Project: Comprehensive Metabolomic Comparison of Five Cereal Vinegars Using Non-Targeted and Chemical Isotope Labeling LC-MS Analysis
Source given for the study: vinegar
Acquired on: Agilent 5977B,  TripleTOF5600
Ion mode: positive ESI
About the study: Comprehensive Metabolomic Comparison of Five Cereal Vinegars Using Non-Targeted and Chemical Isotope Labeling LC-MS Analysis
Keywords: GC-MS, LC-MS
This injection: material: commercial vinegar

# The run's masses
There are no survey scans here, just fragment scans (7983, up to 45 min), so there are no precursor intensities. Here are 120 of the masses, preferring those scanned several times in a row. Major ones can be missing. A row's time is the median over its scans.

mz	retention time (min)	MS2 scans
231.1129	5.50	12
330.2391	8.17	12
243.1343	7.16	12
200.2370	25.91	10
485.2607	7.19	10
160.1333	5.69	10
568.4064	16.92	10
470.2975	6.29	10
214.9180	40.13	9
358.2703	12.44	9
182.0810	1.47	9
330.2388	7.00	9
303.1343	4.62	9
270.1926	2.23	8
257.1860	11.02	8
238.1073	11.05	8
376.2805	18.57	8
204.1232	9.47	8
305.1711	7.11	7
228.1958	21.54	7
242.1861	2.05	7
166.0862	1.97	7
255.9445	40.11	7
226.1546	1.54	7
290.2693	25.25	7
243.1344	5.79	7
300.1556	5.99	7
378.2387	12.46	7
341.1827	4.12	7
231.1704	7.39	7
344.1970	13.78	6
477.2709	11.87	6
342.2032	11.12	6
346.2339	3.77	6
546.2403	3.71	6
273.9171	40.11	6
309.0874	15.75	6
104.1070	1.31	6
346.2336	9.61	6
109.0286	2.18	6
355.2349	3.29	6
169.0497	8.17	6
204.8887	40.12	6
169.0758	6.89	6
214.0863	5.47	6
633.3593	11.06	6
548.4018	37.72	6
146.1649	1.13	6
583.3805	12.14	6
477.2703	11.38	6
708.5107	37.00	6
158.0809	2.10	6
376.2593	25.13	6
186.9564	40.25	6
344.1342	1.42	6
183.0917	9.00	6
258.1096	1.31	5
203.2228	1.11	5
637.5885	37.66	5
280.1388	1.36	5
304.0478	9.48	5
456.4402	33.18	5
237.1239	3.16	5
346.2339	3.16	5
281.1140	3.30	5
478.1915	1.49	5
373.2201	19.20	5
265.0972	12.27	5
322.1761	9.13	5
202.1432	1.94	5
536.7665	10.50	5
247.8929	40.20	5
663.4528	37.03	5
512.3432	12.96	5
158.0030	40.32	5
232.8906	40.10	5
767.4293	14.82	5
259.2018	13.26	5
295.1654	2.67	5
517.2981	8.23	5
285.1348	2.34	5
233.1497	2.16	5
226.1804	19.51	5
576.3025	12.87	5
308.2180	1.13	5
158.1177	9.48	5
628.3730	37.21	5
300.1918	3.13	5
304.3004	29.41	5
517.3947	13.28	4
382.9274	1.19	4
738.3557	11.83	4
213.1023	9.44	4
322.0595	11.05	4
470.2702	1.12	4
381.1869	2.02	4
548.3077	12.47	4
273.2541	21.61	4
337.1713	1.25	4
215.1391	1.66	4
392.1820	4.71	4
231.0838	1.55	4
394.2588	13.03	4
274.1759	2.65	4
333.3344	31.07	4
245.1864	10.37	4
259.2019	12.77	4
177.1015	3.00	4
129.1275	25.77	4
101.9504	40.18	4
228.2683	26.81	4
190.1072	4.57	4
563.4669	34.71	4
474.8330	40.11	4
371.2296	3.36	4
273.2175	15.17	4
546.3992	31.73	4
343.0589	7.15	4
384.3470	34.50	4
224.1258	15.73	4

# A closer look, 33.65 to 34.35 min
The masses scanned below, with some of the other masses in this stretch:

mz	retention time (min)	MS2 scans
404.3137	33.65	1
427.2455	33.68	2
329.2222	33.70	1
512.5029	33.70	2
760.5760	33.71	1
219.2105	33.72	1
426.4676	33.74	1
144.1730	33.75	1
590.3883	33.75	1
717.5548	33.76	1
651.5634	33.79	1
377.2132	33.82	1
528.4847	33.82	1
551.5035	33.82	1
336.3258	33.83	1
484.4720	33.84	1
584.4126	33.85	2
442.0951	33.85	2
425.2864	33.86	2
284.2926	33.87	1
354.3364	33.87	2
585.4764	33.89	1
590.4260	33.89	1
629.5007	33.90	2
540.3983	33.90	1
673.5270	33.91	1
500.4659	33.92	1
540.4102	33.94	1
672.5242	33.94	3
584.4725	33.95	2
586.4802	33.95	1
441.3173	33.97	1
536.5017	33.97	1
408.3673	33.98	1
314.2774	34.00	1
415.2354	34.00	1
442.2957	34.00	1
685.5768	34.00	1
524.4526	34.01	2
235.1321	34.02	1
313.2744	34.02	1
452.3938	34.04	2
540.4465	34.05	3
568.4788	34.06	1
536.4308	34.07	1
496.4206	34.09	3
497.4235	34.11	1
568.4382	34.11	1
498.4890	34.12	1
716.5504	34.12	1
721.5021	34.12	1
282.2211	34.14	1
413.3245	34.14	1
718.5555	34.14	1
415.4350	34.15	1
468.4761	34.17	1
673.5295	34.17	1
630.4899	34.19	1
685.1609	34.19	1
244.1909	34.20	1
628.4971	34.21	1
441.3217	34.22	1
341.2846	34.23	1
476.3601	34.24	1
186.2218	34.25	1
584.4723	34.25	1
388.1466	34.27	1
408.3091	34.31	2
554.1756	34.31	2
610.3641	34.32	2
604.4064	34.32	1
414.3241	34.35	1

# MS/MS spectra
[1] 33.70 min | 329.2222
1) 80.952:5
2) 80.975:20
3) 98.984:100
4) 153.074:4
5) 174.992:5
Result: Composition C16H35NaO3P+; not identified further. This ion alone may not settle the call.

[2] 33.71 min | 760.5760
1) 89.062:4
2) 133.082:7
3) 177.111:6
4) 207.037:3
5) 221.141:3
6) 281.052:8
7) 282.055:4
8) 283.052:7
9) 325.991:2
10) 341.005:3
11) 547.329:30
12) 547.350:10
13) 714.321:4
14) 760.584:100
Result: Ion formula probably C38H82NO13+. The call may need more than this one scan.

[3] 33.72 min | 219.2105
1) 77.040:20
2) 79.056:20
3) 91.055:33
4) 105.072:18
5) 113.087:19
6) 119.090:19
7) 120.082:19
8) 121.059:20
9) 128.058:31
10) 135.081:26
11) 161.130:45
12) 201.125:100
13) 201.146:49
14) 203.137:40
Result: Fragments with one fitting formula: 91.055 C7H7+, 77.040 C6H5+.

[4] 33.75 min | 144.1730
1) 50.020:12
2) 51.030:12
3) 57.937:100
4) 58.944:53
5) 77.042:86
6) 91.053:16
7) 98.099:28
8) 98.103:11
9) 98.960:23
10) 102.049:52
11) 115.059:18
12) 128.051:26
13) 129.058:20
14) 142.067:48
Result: No confident match or formula.

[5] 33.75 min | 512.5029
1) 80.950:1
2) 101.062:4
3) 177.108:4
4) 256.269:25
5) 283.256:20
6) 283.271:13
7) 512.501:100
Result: Ion formula probably C32H66NO3+.

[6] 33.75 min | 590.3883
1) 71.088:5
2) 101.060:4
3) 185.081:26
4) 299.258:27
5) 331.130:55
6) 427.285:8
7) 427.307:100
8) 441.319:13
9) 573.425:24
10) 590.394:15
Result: Ion formula probably C30H56NO10+. This scan alone may not settle the call.
Peak assignments: 101.060: C5H9O2+; 185.081: C9H13O4+; 299.258: C18H35O3+; 427.285: C27H39O4+; 427.307: C24H43O6+; 441.319: C25H45O6+; 590.394: precursor

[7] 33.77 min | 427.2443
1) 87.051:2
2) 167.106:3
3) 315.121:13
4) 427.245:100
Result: Ion formula probably C24H36NaO5+.
Peak assignments: 167.106: C10H15O2+; 315.121: C16H20NaO5+; 427.245: precursor

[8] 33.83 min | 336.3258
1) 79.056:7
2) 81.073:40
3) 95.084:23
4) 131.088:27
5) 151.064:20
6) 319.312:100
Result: Ion formula probably C22H42NO+. This ion alone may not settle the call. Some main peaks are unassigned, so the spectrum may be mixed.

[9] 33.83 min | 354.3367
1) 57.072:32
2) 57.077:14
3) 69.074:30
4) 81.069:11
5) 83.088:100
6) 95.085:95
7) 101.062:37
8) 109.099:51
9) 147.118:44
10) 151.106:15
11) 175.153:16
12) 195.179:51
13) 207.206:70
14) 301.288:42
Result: Composition C22H44NO2+; not identified further.

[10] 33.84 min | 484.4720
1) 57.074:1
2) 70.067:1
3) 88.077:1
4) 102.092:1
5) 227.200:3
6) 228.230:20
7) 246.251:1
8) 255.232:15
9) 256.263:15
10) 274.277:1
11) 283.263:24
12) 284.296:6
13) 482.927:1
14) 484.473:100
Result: Ion formula probably C30H62NO3+.
Peak assignments: 102.092: C5H12NO+; 227.200: C14H27O2+; 255.232: C16H31O2+; 256.263: C16H34NO+; 283.263: C18H35O2+; 284.296: C18H38NO+; 484.473: precursor

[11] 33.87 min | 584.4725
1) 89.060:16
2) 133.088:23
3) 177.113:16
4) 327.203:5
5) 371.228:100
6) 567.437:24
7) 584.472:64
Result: Ion C30H66NO9+, likely [M+NH4]+ of C30H62O9; structure open.
Structure candidates for C30H62O9 [M+NH4]+, most likely first: CCCCCCCCCCCCCCOCCOCCOCCOCCOCCOCCOCCOCCO 0.43; CCCCCCCCCCCCC(C)OCCOCCOCCOCCOCCOCCOCCOCCO (in silico) 0.05; something else 0.52
Peak assignments: 89.060: C4H9O2+; 177.113: C8H17O4+; 327.203: C14H31O8+; 371.228: C16H35O9+; 584.472: precursor

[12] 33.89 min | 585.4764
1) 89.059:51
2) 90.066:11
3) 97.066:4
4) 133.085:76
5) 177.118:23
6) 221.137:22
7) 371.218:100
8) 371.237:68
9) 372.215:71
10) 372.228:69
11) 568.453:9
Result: Ion formula probably C30H66NO9+. What was isolated is the M+1 isotope of that ion.

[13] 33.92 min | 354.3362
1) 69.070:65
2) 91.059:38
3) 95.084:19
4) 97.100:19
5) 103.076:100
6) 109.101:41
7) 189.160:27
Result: Composition C22H44NO2+; not identified further.
Peak assignments: 69.070: C5H9+; 103.076: C5H11O2+; 109.101: C8H13+

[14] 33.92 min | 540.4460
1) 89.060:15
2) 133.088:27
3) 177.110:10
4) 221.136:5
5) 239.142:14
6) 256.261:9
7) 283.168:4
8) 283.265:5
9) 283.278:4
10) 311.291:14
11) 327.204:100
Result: Ion formula probably C28H62NO8+. Class: Organooxygen compounds.
Peak assignments: 283.265: C18H35O2+; 327.204: C14H31O8+

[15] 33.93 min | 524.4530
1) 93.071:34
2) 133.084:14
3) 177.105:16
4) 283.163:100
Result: Ion formula probably C28H62NO7+. This scan alone may not settle the call.

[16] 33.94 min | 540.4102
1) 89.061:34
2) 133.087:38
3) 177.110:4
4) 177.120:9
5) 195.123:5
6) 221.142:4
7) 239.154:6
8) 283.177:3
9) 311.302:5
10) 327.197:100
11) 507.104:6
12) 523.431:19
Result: Ion formula probably C27H58NO9+. The call may need more than this one scan. Some main peaks are unassigned, so the spectrum may be mixed.

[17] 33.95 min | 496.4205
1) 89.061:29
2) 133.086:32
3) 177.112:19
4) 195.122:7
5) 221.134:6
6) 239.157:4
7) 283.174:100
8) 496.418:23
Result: Ion C26H58NO7+, likely [M+NH4]+ of C26H54O7; structure open. Class: Organooxygen compounds.
Peak assignments: 195.122: C8H19O5+; 283.174: C12H27O7+; 496.418: precursor

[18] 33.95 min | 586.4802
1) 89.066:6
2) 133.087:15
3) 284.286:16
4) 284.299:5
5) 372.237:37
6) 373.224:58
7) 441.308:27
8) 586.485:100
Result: Ion formula probably C30H66NO9+. What was isolated is the M+2 isotope of that ion.

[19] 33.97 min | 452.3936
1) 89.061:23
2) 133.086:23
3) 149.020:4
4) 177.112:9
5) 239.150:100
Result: Likely CCCCCCCCCCCCCCOCCOCCOCCOCCOCCO or a close isomer (C24H50O6, [M+NH4]+).
Peak assignments: 239.150: C10H23O6+

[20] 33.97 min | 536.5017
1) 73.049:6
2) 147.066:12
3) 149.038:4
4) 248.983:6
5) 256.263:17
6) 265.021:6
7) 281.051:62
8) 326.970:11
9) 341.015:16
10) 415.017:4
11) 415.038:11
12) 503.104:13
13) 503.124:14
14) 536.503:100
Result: Reads as siloxane background ion.

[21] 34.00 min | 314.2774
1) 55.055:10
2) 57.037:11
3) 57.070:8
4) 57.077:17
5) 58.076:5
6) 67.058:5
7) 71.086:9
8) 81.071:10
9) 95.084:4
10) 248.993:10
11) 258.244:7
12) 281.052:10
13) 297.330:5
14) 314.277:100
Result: Ion formula probably C19H37O3+. What was isolated is the M+1 isotope of that ion.

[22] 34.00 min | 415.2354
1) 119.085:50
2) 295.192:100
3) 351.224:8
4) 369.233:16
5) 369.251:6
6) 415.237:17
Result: Ranked ion formulas (unconfirmed): C19H35N4O4S+ 0.14. Fragments with one fitting formula: 119.085 C9H11+.

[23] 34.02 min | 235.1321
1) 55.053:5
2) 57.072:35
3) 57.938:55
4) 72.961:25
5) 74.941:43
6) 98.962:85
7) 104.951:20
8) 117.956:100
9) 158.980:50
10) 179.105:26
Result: Ion formula probably C12H20NaO3+. The call may need more than this one scan. Some main peaks are unassigned, so the spectrum may be mixed.

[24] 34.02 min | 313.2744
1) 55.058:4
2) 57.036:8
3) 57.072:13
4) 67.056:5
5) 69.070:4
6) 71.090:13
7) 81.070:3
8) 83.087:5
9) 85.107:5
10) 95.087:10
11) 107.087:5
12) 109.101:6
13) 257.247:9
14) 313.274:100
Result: Fragments with one fitting formula: 107.087 C8H11+, 81.070 C6H9+, 69.070 C5H9+, 67.056 C5H7+.

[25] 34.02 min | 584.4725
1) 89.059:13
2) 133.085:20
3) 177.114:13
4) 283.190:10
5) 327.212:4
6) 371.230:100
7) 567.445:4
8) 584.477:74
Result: Ion C30H66NO9+, likely [M+NH4]+ of C30H62O9; structure open.
Structure candidates for C30H62O9 [M+NH4]+, most likely first: CCCCCCCCCCCCCCOCCOCCOCCOCCOCCOCCOCCOCCO 0.43; CCCCCCCCCCCCC(C)OCCOCCOCCOCCOCCOCCOCCOCCO (in silico) 0.05; something else 0.52
Peak assignments: 89.059: C4H9O2+; 177.114: C8H17O4+; 283.190: C16H27O4+; 371.230: C16H35O9+; 584.477: precursor

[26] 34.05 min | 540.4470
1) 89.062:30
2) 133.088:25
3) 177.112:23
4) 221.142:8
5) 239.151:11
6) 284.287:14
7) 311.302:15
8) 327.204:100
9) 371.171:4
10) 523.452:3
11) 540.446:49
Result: Composition C28H62NO8+; not identified further. Class: Organooxygen compounds.
Peak assignments: 239.151: C13H21NO3+•; 327.204: C14H31O8+; 540.446: precursor

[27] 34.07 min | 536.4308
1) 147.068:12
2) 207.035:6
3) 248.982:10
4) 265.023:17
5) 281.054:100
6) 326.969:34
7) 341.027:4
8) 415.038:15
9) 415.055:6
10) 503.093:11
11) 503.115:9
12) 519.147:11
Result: Reads as siloxane background ion.

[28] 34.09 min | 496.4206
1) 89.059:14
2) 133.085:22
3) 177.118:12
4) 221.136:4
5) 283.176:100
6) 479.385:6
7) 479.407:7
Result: Ion C26H58NO7+, likely [M+NH4]+ of C26H54O7; structure open. Class: Organooxygen compounds.
Peak assignments: 283.176: C12H27O7+

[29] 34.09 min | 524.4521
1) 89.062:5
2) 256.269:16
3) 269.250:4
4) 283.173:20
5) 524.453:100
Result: Ion formula probably C28H62NO7+. This scan alone may not settle the call.

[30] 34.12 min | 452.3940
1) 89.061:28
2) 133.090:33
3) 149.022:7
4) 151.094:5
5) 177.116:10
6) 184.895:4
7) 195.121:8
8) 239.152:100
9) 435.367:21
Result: Composition C24H54NO6+; not identified further.

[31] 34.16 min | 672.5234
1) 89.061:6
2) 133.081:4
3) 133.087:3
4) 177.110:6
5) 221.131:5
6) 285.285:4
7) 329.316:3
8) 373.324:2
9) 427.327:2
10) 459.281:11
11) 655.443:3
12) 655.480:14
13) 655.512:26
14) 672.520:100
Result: Fragments with one fitting formula: 89.061 C4H9O2+.

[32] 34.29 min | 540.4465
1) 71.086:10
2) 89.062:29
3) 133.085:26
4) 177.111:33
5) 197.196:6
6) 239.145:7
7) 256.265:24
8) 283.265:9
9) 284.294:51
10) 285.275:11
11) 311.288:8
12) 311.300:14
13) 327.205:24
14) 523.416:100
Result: Ion formula probably C28H62NO8+. The call may need more than this one scan.

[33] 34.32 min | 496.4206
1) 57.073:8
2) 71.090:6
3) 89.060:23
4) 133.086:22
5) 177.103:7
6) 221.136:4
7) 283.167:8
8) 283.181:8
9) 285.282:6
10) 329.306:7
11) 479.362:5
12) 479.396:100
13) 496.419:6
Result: Tentatively 3,6,9,12,15,18-Hexaoxadotriacontan-1-ol, CCCCCCCCCCCCCCOCCOCCOCCOCCOCCOCCO or a related isomer (C26H54O7, [M+NH4]+). Class: Organooxygen compounds. This scan alone may not settle the call.
Peak assignments: 479.396: C26H55O7+ (loss of NH3); 496.419: precursor

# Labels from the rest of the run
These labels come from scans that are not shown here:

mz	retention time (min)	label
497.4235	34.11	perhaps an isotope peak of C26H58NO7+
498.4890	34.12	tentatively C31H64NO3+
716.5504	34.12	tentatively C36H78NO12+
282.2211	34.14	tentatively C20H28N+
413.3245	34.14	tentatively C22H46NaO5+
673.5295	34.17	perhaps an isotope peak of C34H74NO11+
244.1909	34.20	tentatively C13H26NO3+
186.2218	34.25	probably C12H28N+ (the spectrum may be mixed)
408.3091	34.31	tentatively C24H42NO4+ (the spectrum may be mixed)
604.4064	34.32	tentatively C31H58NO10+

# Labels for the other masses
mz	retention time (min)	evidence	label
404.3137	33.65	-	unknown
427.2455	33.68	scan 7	tentatively C24H36NaO5+
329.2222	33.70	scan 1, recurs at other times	probably C16H35NaO3P+ (perhaps background, or a peak's tail)
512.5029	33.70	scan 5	tentatively C32H66NO3+
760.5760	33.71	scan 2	tentatively C38H82NO13+
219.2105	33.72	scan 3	unknown
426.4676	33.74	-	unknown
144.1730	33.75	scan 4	unknown
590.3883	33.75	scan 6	tentatively C30H56NO10+
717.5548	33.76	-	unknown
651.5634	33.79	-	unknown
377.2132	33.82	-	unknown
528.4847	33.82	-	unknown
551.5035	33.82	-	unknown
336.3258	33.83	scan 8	tentatively C22H42NO+ (the spectrum may be mixed)
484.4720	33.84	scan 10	tentatively C30H62NO3+
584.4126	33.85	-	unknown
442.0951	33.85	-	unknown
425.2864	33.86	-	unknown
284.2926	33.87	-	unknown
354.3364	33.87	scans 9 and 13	probably C22H44NO2+
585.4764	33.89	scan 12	perhaps an isotope peak of C30H66NO9+
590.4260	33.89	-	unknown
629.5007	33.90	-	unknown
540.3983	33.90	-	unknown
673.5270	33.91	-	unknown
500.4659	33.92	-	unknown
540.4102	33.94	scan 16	tentatively C27H58NO9+ (the spectrum may be mixed)
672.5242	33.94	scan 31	unknown
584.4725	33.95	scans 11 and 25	probably C30H62O9 [M+NH4]+
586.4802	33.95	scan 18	perhaps an isotope peak of C30H66NO9+
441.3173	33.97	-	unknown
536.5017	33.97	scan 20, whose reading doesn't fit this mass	unknown
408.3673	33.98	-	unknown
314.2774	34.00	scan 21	perhaps an isotope peak of C19H37O3+
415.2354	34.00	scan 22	unknown
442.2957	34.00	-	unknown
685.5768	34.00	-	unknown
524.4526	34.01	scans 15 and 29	tentatively C28H62NO7+
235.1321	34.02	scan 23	tentatively C12H20NaO3+ (the spectrum may be mixed)
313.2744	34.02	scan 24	unknown
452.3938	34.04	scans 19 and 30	likely CCCCCCCCCCCCCCOCCOCCOCCOCCOCCO or an isomer, C24H50O6 [M+NH4]+, usually a lab contaminant
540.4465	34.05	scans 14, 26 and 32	tentatively C28H62NO8+
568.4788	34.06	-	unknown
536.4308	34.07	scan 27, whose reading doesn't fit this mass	unknown
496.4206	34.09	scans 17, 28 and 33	tentatively 3,6,9,12,15,18-Hexaoxadotriacontan-1-ol or an isomer, C26H54O7 [M+NH4]+, usually a lab contaminant
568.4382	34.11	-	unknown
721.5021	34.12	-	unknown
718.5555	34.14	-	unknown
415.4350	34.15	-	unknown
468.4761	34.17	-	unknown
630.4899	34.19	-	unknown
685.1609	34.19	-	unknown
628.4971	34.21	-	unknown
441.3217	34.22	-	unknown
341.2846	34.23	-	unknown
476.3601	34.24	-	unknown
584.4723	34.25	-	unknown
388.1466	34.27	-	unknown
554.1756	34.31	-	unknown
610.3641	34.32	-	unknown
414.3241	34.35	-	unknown